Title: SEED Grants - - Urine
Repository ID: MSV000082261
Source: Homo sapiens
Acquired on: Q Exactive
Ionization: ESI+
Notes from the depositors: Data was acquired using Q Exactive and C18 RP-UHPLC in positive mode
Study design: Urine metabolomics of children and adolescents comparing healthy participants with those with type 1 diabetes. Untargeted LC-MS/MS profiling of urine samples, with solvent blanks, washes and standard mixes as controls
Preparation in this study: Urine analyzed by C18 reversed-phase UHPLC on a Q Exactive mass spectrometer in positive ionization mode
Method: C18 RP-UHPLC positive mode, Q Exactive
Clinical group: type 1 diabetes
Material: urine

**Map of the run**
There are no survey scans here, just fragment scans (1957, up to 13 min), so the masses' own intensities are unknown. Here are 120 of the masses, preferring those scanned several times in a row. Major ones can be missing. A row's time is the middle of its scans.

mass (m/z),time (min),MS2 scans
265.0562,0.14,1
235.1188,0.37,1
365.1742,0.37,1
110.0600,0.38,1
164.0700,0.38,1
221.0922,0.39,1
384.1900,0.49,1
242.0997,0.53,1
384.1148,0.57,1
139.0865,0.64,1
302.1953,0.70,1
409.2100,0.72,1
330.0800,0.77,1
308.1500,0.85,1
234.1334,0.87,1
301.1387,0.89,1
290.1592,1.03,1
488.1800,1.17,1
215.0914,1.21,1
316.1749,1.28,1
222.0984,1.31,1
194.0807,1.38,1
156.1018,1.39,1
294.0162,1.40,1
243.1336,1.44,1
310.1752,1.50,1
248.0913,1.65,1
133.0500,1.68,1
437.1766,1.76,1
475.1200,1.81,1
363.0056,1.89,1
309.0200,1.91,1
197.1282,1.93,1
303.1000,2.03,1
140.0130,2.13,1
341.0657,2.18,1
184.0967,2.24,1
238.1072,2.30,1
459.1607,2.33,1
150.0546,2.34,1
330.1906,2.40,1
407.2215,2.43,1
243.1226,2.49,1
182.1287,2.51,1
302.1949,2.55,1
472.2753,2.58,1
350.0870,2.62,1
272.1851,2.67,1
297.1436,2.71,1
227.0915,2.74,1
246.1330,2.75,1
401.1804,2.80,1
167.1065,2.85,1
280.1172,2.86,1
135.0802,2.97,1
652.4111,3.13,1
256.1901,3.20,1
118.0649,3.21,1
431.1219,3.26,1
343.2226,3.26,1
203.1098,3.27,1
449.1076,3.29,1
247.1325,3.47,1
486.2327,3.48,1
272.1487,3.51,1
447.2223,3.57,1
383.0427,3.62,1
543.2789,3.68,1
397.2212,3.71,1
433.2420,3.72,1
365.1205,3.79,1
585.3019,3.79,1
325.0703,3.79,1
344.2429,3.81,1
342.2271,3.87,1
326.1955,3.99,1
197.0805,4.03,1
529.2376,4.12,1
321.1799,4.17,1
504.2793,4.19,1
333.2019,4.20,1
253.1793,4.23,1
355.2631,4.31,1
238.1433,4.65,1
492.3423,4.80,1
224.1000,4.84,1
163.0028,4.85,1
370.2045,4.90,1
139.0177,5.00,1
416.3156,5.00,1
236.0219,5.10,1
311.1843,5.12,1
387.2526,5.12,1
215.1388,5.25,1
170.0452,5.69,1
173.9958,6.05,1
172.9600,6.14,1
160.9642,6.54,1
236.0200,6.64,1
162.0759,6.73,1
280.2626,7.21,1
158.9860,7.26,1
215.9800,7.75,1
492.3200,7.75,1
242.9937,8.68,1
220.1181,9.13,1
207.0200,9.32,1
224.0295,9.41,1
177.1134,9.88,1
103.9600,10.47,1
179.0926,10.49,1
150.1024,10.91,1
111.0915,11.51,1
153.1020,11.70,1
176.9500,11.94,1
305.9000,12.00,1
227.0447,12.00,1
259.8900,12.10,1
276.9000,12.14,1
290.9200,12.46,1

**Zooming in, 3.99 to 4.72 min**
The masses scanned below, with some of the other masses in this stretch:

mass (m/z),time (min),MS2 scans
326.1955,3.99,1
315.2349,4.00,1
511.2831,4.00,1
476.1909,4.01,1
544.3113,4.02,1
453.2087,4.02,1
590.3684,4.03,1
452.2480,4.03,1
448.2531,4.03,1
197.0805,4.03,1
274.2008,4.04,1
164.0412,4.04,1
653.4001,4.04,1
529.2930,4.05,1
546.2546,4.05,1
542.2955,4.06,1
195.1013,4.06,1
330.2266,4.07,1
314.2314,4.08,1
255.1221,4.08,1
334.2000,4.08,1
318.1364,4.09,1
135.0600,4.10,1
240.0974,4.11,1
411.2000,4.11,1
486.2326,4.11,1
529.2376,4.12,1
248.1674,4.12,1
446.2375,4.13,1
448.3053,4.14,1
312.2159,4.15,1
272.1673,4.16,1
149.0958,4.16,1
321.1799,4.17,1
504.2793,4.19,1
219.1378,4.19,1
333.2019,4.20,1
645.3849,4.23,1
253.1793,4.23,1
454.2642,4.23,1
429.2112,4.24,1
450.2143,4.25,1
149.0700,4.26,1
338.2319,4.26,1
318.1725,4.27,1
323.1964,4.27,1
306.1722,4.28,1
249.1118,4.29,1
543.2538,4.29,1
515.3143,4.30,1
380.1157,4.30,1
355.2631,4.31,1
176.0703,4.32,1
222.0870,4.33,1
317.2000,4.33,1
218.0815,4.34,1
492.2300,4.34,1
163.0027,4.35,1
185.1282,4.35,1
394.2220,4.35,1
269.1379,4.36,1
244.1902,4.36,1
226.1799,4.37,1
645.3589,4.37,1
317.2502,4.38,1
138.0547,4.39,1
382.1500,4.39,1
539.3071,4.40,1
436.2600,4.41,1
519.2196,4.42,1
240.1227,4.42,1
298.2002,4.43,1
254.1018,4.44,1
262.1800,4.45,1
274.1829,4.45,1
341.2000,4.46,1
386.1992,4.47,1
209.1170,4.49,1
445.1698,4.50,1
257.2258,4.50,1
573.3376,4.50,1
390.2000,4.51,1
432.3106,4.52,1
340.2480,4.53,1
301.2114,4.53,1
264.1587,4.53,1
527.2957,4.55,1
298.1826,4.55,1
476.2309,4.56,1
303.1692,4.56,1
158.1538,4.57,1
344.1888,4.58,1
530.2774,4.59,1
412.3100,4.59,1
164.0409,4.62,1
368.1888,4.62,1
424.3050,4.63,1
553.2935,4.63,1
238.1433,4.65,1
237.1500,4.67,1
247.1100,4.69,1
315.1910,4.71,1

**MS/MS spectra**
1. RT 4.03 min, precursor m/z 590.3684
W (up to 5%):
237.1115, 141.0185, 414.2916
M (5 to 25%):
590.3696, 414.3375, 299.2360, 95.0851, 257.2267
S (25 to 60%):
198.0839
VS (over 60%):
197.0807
Ion formula probably C33H52NO8+. A better scan would help confirm this.
Peaks: m/z 590.3696 C33H52NO8+ precursor; m/z 414.3375 C27H44NO2+; m/z 299.2360 C21H31O+; m/z 257.2267 C19H29+; m/z 237.1115 C13H17O4+; m/z 197.0807 C10H13O4+; m/z 95.0851 C7H11+

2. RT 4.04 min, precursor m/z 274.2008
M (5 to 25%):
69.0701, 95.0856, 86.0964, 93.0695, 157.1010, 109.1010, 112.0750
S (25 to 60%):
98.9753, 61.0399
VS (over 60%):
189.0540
Ion formula probably C14H28NO4+. Much of the strong signal is not assigned to this ion.

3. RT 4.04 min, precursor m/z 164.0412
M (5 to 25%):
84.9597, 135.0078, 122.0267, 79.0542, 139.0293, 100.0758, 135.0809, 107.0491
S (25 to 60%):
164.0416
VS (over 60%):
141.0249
No formula scored well. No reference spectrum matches.

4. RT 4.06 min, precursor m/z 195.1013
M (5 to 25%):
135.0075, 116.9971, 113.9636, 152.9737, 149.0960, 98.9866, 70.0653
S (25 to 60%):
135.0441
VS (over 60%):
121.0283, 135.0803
Mass differences fit CH2O2 to 149.0960, C2H4O2 to 135.0803. Low-mass fragments fit 149.0960 C10H13O+, 135.0803 C9H11O+, 70.0653 C4H8N+. No formula scored well. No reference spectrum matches.

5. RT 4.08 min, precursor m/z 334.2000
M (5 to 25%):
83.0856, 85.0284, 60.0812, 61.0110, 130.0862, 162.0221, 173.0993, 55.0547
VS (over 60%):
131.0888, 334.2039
Low-mass fragments fit 130.0862 C6H12NO2+, 85.0284 C4H5O2+, 83.0856 C6H11+, 60.0812 C3H10N+, 55.0547 C4H7+. Possible markers: 85.0284 (the acylcarnitine marker). No formula scored well. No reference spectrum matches.

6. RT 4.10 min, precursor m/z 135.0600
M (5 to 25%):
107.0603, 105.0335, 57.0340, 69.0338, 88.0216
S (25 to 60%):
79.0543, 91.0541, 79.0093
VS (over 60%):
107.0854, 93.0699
Low-mass fragments fit 57.0340 C3H5O+. No formula scored well. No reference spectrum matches.

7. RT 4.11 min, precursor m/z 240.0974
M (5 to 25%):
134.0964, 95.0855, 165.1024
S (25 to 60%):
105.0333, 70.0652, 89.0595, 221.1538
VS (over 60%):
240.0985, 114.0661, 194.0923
Ion formula probably C10H14N3O4+. A better scan would help confirm this.
Peaks: m/z 240.0985 C10H14N3O4+ precursor; m/z 194.0923 C9H12N3O2+; m/z 165.1024 C9H13N2O+; m/z 134.0964 C9H12N+; m/z 114.0661 C4H8N3O+; m/z 105.0333 C7H5O+; m/z 95.0855 C7H11+; m/z 89.0595 C4H9O2+; m/z 70.0652 C4H8N+

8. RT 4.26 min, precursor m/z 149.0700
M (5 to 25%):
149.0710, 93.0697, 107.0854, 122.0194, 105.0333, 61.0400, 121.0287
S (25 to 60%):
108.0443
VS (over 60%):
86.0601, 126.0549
Ion formula probably C8H9N2O+.

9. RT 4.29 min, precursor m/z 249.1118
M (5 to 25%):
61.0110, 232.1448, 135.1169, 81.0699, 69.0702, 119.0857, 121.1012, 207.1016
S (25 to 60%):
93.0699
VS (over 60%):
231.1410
Ion formula probably C14H17O4+.

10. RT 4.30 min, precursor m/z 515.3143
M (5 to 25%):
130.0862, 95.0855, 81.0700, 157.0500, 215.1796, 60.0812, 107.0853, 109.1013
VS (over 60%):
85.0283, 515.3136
Low-mass fragments fit 130.0862 C6H12NO2+, 109.1013 C8H13+, 107.0853 C8H11+, 95.0855 C7H11+, 85.0283 C4H5O2+, 81.0700 C6H9+, 60.0812 C3H10N+. Possible markers: 85.0283 (the acylcarnitine marker). No formula scored well. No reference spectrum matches.

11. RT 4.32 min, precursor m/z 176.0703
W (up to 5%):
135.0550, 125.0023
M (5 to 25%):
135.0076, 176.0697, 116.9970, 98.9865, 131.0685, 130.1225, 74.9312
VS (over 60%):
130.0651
Tentatively Indole-3-acetic acid, O=C(O)Cc1c[nH]c2ccccc12 (C10H9NO2, [M+H]+).
Peaks: m/z 176.0697 C10H10NO2+ precursor; m/z 130.0651 C9H8N+
Ranked candidates for C10H9NO2 [M+H]+: Indole-3-acetic acid, O=C(O)Cc1c[nH]c2ccccc12, p=0.56; not listed, p=0.44

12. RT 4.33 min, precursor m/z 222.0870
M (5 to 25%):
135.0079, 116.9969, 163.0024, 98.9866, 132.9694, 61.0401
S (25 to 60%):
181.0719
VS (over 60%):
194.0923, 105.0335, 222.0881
Ion formula probably C10H12N3O3+. This ion alone may not settle the call.
Peaks: m/z 222.0881 C10H12N3O3+ precursor; m/z 194.0923 C9H12N3O2+; m/z 105.0335 C7H5O+

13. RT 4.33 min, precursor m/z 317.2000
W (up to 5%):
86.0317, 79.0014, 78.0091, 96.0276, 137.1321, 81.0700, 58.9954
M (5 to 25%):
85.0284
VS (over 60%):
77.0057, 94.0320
Low-mass fragments fit 85.0284 C4H5O2+. Formula candidates: C14H29N4O2S+ 0.24. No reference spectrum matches.

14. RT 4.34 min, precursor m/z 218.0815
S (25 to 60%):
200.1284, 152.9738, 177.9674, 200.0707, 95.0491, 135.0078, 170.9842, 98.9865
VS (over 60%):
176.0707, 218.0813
Ion formula probably C12H12NO3+. The call may need more than this one scan.

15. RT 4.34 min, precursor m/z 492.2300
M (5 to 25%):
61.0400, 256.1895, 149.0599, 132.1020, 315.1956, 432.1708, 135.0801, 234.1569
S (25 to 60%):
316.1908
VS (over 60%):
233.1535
Low-mass fragments fit 132.1020 C6H14NO2+. No formula scored well. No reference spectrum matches.

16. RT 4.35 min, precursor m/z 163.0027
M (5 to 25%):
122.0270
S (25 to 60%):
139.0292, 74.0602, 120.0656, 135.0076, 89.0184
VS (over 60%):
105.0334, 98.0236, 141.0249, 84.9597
Mass differences fit CO to 135.0076. Low-mass fragments fit 98.0236 C4H4NO2+. No formula scored well. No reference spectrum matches.

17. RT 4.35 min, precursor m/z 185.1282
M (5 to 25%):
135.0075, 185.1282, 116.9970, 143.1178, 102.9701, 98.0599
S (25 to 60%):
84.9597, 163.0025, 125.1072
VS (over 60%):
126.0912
Ion C9H17N2O2+, likely [M+H]+ of C9H16N2O2; structure open.
Peaks: m/z 185.1282 C9H17N2O2+ precursor; m/z 143.1178 C7H15N2O+; m/z 126.0912 C7H12NO+; m/z 125.1072 C7H13N2+; m/z 98.0599 C5H8NO+
Ranked candidates for C9H16N2O2 [M+H]+: N-[3-(2-oxopyrrolidin-1-yl)propyl]acetamide, CC(=O)NCCCN1CCCC1=O, p=0.46; not listed, p=0.54

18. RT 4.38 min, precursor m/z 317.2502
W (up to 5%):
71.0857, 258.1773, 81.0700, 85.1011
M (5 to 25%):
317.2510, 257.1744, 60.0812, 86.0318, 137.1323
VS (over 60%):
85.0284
Ion formula probably C17H34NO4+. The selected precursor is its M+1 isotope peak.

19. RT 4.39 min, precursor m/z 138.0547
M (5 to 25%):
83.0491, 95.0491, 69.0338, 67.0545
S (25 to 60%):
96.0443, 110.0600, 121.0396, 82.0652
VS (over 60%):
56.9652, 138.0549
Ion formula C7H8NO2+; adduct and structure open.
Peaks: m/z 138.0549 C7H8NO2+ precursor; m/z 110.0600 C6H8NO+; m/z 96.0443 C5H6NO+; m/z 95.0491 C6H7O+; m/z 83.0491 C5H7O+; m/z 82.0652 C5H8N+; m/z 69.0338 C4H5O+; m/z 67.0545 C5H7+

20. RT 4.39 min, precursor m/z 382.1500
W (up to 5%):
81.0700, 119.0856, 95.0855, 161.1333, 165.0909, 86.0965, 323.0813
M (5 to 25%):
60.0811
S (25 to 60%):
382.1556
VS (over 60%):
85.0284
Low-mass fragments fit 85.0284 C4H5O2+, 60.0811 C3H10N+. Possible markers: 85.0284 (the acylcarnitine marker). No formula scored well. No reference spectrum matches.

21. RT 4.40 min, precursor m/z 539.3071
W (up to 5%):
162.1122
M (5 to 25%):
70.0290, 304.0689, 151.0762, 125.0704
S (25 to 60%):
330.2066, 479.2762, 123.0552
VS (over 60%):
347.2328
Low-mass fragments fit 123.0552 C6H7N2O+, 70.0290 C3H4NO+. Formula candidates: C26H43N4O8+ 0.20. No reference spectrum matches.

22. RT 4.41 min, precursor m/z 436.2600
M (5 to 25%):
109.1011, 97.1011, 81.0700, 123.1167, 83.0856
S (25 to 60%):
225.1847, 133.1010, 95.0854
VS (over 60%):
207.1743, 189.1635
Low-mass fragments fit 133.1010 C10H13+, 123.1167 C9H15+, 109.1011 C8H13+, 97.1011 C7H13+, 95.0854 C7H11+, 83.0856 C6H11+, 81.0700 C6H9+. Formula candidates: C24H39NO4P+ 0.24; C26H34N3O3+ 0.13. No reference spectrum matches.

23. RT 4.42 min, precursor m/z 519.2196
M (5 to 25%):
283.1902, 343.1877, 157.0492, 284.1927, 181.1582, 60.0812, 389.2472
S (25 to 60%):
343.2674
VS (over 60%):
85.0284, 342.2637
Ion C25H36NaO10+, likely [M+Na]+ of C25H36O10; structure open. A better scan would help confirm this.
Peaks: m/z 343.1877 C19H28NaO4+; m/z 283.1902 C16H27O4+; m/z 181.1582 C12H21O+; m/z 157.0492 C7H9O4+; m/z 85.0284 C4H5O2+

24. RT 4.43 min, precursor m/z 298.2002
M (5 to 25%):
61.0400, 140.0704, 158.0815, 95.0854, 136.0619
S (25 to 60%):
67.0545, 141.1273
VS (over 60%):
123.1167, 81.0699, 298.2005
Low-mass fragments fit 158.0815 C7H12NO3+, 141.1273 C9H17O+, 123.1167 C9H15+, 95.0854 C7H11+, 81.0699 C6H9+, 67.0545 C5H7+. Formula candidates: C16H28NO4+ 0.47. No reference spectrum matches.

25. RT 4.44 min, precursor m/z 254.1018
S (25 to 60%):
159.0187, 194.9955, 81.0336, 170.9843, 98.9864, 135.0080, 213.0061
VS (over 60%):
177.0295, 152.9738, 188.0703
Probably not a sample metabolite as such: calcium adduct ion, CaC6H20N3O5+.

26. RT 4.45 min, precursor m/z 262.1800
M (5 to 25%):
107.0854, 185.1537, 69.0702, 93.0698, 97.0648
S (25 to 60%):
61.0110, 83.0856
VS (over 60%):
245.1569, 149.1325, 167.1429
Low-mass fragments fit 167.1429 C11H19O+, 149.1325 C11H17+, 107.0854 C8H11+, 97.0648 C6H9O+, 93.0698 C7H9+, 83.0856 C6H11+, 69.0702 C5H9+. No formula scored well. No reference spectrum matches.

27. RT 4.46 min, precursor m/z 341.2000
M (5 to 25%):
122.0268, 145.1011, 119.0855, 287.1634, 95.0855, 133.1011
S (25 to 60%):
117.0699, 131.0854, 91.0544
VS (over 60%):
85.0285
Low-mass fragments fit 145.1011 C11H13+, 133.1011 C10H13+, 131.0854 C10H11+, 119.0855 C9H11+, 117.0699 C9H9+, 95.0855 C7H11+, 91.0544 C7H7+, 85.0285 C4H5O2+. Possible markers: 91.0544 (benzyl or tropylium). Formula candidates: C16H29N4O2S+ 0.09. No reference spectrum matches.

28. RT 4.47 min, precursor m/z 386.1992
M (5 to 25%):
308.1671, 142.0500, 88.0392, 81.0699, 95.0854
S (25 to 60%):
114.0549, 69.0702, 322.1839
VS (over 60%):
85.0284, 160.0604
Ion formula probably C19H32NO5S+.
Peaks: m/z 322.1839 C18H28NO2S+; m/z 308.1671 C17H26NO2S+; m/z 160.0604 C6H10NO4+; m/z 142.0500 C6H8NO3+; m/z 114.0549 C5H8NO2+; m/z 95.0854 C7H11+; m/z 88.0392 C3H6NO2+; m/z 85.0284 C4H5O2+; m/z 81.0699 C6H9+; m/z 69.0702 C5H9+

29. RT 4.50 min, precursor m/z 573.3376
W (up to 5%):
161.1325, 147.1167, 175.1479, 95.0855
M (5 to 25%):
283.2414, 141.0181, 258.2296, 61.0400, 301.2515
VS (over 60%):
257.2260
Formula candidates: C28H49N2O10+ 0.46. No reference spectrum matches.

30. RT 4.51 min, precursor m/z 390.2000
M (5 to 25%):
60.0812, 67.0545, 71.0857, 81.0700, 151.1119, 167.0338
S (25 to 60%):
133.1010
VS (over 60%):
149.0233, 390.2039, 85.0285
Low-mass fragments fit 151.1119 C10H15O+, 133.1010 C10H13+, 85.0285 C4H5O2+, 81.0700 C6H9+, 71.0857 C5H11+, 67.0545 C5H7+, 60.0812 C3H10N+. Possible markers: 85.0285 (the acylcarnitine marker). No formula scored well. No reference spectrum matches.

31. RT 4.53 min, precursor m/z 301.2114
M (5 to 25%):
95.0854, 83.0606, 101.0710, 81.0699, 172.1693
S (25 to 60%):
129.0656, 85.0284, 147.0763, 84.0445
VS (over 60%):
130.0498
Tentatively Gln-C10:0, CCCCCCCCCC(=O)NC(CCC(N)=O)C(=O)O (C15H28N2O4, [M+H]+).
Peaks: m/z 172.1693 C10H22NO+; m/z 147.0763 C5H11N2O3+; m/z 130.0498 C5H8NO3+; m/z 129.0656 C5H9N2O2+; m/z 101.0710 C4H9N2O+; m/z 95.0854 C7H11+; m/z 85.0284 C4H5O2+; m/z 84.0445 C4H6NO+; m/z 83.0606 C4H7N2+; m/z 81.0699 C6H9+
Ranked candidates for C15H28N2O4 [M+H]+: Gln-C10:0, CCCCCCCCCC(=O)NC(CCC(N)=O)C(=O)O, p=0.63; 2-amino-5-(decanoylamino)-5-oxopentanoic acid, CCCCCCCCCC(=O)NC(=O)CCC(N)C(=O)O, p=0.04; not listed, p=0.33

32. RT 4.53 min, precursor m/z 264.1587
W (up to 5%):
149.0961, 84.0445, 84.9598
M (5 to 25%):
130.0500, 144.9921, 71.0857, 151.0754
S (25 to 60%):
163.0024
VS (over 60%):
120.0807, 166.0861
Likely Phe-C6:0, CCCCCC(=O)NC(Cc1ccccc1)C(=O)O or a close isomer (C15H21NO3, [M+H]+).
Peaks: m/z 166.0861 C9H12NO2+; m/z 151.0754 C9H11O2+; m/z 149.0961 C10H13O+; m/z 130.0500 C5H8NO3+; m/z 120.0807 C8H10N+; m/z 71.0857 C5H11+
Ranked candidates for C15H21NO3 [M+H]+: Phe-C6:0, CCCCCC(=O)NC(Cc1ccccc1)C(=O)O, p=0.42; not listed, p=0.58

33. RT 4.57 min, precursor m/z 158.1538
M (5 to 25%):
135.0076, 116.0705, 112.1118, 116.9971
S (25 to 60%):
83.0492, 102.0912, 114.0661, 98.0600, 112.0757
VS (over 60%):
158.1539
Ion C9H20NO+, likely [M+H]+ of C9H19NO; structure open.

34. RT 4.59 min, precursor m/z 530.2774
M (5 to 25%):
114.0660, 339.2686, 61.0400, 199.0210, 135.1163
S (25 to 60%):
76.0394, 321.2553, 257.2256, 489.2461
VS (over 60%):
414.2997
Ion formula C26H44NO8S+; adduct and structure open. A better scan would help confirm this.

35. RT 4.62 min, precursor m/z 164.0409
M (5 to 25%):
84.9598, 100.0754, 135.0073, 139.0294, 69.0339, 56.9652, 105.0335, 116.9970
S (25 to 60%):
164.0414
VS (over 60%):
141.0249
No formula scored well. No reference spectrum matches.

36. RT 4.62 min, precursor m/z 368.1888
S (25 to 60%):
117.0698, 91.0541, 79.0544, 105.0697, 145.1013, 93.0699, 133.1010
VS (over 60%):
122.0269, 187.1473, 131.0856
Ion C19H30NO4S+, likely [M+H]+ of C19H29NO4S; structure open.
Peaks: m/z 187.1473 C14H19+; m/z 145.1013 C11H13+; m/z 133.1010 C10H13+; m/z 131.0856 C10H11+; m/z 122.0269 C3H8NO2S+; m/z 117.0698 C9H9+; m/z 105.0697 C8H9+; m/z 93.0699 C7H9+; m/z 91.0541 C7H7+; m/z 79.0544 C6H7+

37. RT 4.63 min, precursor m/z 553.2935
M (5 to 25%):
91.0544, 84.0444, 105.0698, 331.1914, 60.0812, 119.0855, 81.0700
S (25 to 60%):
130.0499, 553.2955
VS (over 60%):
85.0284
Low-mass fragments fit 130.0499 C5H8NO3+, 119.0855 C9H11+, 105.0698 C8H9+, 91.0544 C7H7+, 85.0284 C4H5O2+, 84.0444 C4H6NO+, 81.0700 C6H9+, 60.0812 C3H10N+. Possible markers: 85.0284 (the acylcarnitine marker). Formula candidates: C28H45N2O7S+ 0.37. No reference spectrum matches.

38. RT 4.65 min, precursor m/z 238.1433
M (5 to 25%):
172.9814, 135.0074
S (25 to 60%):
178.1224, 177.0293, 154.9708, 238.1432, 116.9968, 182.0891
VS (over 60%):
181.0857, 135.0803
Ion formula probably C13H20NO3+.
Peaks: m/z 238.1432 C13H20NO3+ precursor; m/z 181.0857 C10H13O3+; m/z 178.1224 C11H16NO+; m/z 135.0803 C9H11O+

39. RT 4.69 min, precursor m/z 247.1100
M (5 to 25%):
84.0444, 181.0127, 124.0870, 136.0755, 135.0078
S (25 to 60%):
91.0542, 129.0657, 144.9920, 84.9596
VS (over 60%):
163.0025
Low-mass fragments fit 129.0657 C5H9N2O2+, 91.0542 C7H7+, 84.0444 C4H6NO+. Possible markers: 91.0542 (benzyl or tropylium), 84.0444 (glutamate or glutamine fragment). No formula scored well. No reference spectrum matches.

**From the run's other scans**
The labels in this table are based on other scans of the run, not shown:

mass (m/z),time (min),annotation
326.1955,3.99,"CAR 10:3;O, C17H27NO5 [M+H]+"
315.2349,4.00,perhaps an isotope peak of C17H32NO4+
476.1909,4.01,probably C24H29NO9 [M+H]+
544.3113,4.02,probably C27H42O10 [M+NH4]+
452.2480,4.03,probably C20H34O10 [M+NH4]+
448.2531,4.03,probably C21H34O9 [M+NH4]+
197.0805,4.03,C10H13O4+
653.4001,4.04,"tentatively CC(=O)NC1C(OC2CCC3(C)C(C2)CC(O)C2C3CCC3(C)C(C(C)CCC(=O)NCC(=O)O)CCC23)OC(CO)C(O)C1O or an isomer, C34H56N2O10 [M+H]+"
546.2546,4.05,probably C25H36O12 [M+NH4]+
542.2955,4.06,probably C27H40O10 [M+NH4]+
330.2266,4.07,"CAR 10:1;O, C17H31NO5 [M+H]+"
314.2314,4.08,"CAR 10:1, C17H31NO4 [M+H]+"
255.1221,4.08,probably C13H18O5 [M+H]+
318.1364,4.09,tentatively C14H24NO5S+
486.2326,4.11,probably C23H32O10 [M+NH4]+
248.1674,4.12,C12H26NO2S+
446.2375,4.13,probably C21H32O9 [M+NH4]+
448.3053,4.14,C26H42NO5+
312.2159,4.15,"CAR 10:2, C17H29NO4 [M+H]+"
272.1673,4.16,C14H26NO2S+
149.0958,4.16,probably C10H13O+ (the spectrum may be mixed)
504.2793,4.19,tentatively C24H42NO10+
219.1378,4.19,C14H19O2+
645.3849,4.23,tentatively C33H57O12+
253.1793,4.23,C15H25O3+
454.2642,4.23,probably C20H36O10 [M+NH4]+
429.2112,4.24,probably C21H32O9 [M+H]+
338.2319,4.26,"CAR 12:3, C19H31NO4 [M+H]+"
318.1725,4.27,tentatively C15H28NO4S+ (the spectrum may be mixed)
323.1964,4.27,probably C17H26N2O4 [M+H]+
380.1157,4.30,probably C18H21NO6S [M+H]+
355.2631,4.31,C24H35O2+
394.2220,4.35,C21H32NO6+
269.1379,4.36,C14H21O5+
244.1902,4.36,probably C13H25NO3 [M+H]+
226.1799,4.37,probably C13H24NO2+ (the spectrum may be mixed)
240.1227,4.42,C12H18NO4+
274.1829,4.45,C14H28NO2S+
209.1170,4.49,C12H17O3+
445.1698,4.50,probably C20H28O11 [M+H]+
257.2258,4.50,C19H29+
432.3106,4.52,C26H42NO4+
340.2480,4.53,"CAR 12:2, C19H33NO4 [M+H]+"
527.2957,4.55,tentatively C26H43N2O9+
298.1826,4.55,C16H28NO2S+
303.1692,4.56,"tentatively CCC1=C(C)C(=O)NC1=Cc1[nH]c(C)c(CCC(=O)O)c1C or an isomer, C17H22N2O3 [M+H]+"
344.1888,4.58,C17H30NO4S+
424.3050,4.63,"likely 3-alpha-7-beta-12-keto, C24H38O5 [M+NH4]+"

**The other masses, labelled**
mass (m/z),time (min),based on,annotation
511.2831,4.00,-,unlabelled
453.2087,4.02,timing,probably [M+Na]+ of the molecule that gives 448.2531 (C21H34O9)
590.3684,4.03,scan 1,tentatively C33H52NO8+
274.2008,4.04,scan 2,tentatively C14H28NO4+ (the spectrum may be mixed)
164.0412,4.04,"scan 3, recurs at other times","unlabelled (perhaps background, or a peak's tail)"
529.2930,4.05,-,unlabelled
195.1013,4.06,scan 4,unlabelled
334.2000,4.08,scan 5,unlabelled
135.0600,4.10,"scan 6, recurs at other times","unlabelled (perhaps background, or a peak's tail)"
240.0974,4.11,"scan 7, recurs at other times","tentatively C10H14N3O4+ (perhaps background, or a peak's tail)"
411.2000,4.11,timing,probably [M+H-H2O]+ of the molecule that gives 446.2375 (C21H32O9)
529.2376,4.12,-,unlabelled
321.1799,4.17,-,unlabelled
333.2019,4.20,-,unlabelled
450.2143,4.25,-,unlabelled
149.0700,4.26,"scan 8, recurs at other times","tentatively C8H9N2O+ (perhaps background, or a peak's tail)"
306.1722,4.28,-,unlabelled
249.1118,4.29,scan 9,tentatively C14H17O4+
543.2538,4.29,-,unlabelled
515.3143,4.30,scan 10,unlabelled
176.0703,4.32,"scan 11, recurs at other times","tentatively Indole-3-acetic acid, C10H9NO2 [M+H]+ (perhaps background, or a peak's tail)"
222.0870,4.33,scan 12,tentatively C10H12N3O3+
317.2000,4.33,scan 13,unlabelled
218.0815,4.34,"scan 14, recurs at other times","tentatively C12H12NO3+ (perhaps background, or a peak's tail)"
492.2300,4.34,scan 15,unlabelled
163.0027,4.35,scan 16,unlabelled
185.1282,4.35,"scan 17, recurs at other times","probably C9H16N2O2 [M+H]+ (perhaps background, or a peak's tail)"
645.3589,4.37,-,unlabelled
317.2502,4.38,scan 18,perhaps an isotope peak of C17H34NO4+
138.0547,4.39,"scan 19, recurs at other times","C7H8NO2+ (perhaps background, or a peak's tail)"
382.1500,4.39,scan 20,unlabelled
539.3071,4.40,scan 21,unlabelled
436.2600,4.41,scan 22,unlabelled
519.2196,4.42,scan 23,probably C25H36O10 [M+Na]+
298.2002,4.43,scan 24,unlabelled
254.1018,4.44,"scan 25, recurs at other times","probably a calcium adduct ion (perhaps background, or a peak's tail)"
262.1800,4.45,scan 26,unlabelled
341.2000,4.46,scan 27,unlabelled
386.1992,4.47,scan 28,tentatively C19H32NO5S+
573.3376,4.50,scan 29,unlabelled
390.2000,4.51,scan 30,unlabelled
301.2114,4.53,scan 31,"tentatively Gln-C10:0, C15H28N2O4 [M+H]+"
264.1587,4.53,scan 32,"likely Phe-C6:0 or an isomer, C15H21NO3 [M+H]+"
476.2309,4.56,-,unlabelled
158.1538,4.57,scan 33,probably C9H19NO [M+H]+
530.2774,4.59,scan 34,probably C26H44NO8S+
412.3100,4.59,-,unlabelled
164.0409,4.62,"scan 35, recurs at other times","unlabelled (perhaps background, or a peak's tail)"
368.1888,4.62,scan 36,probably C19H29NO4S [M+H]+
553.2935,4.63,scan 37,unlabelled
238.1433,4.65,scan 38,tentatively C13H20NO3+
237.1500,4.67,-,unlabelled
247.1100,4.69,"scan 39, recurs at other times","unlabelled (perhaps background, or a peak's tail)"
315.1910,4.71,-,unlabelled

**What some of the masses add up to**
- At 4.03 min, 2 masses probably come from one molecule, C21H34O9: 448.2531 [M+NH4]+ and 453.2087 [M+Na]+.
- At 4.13 min, 2 masses probably come from one molecule, C21H32O9: 446.2375 [M+NH4]+ and 411.2000 [M+H-H2O]+.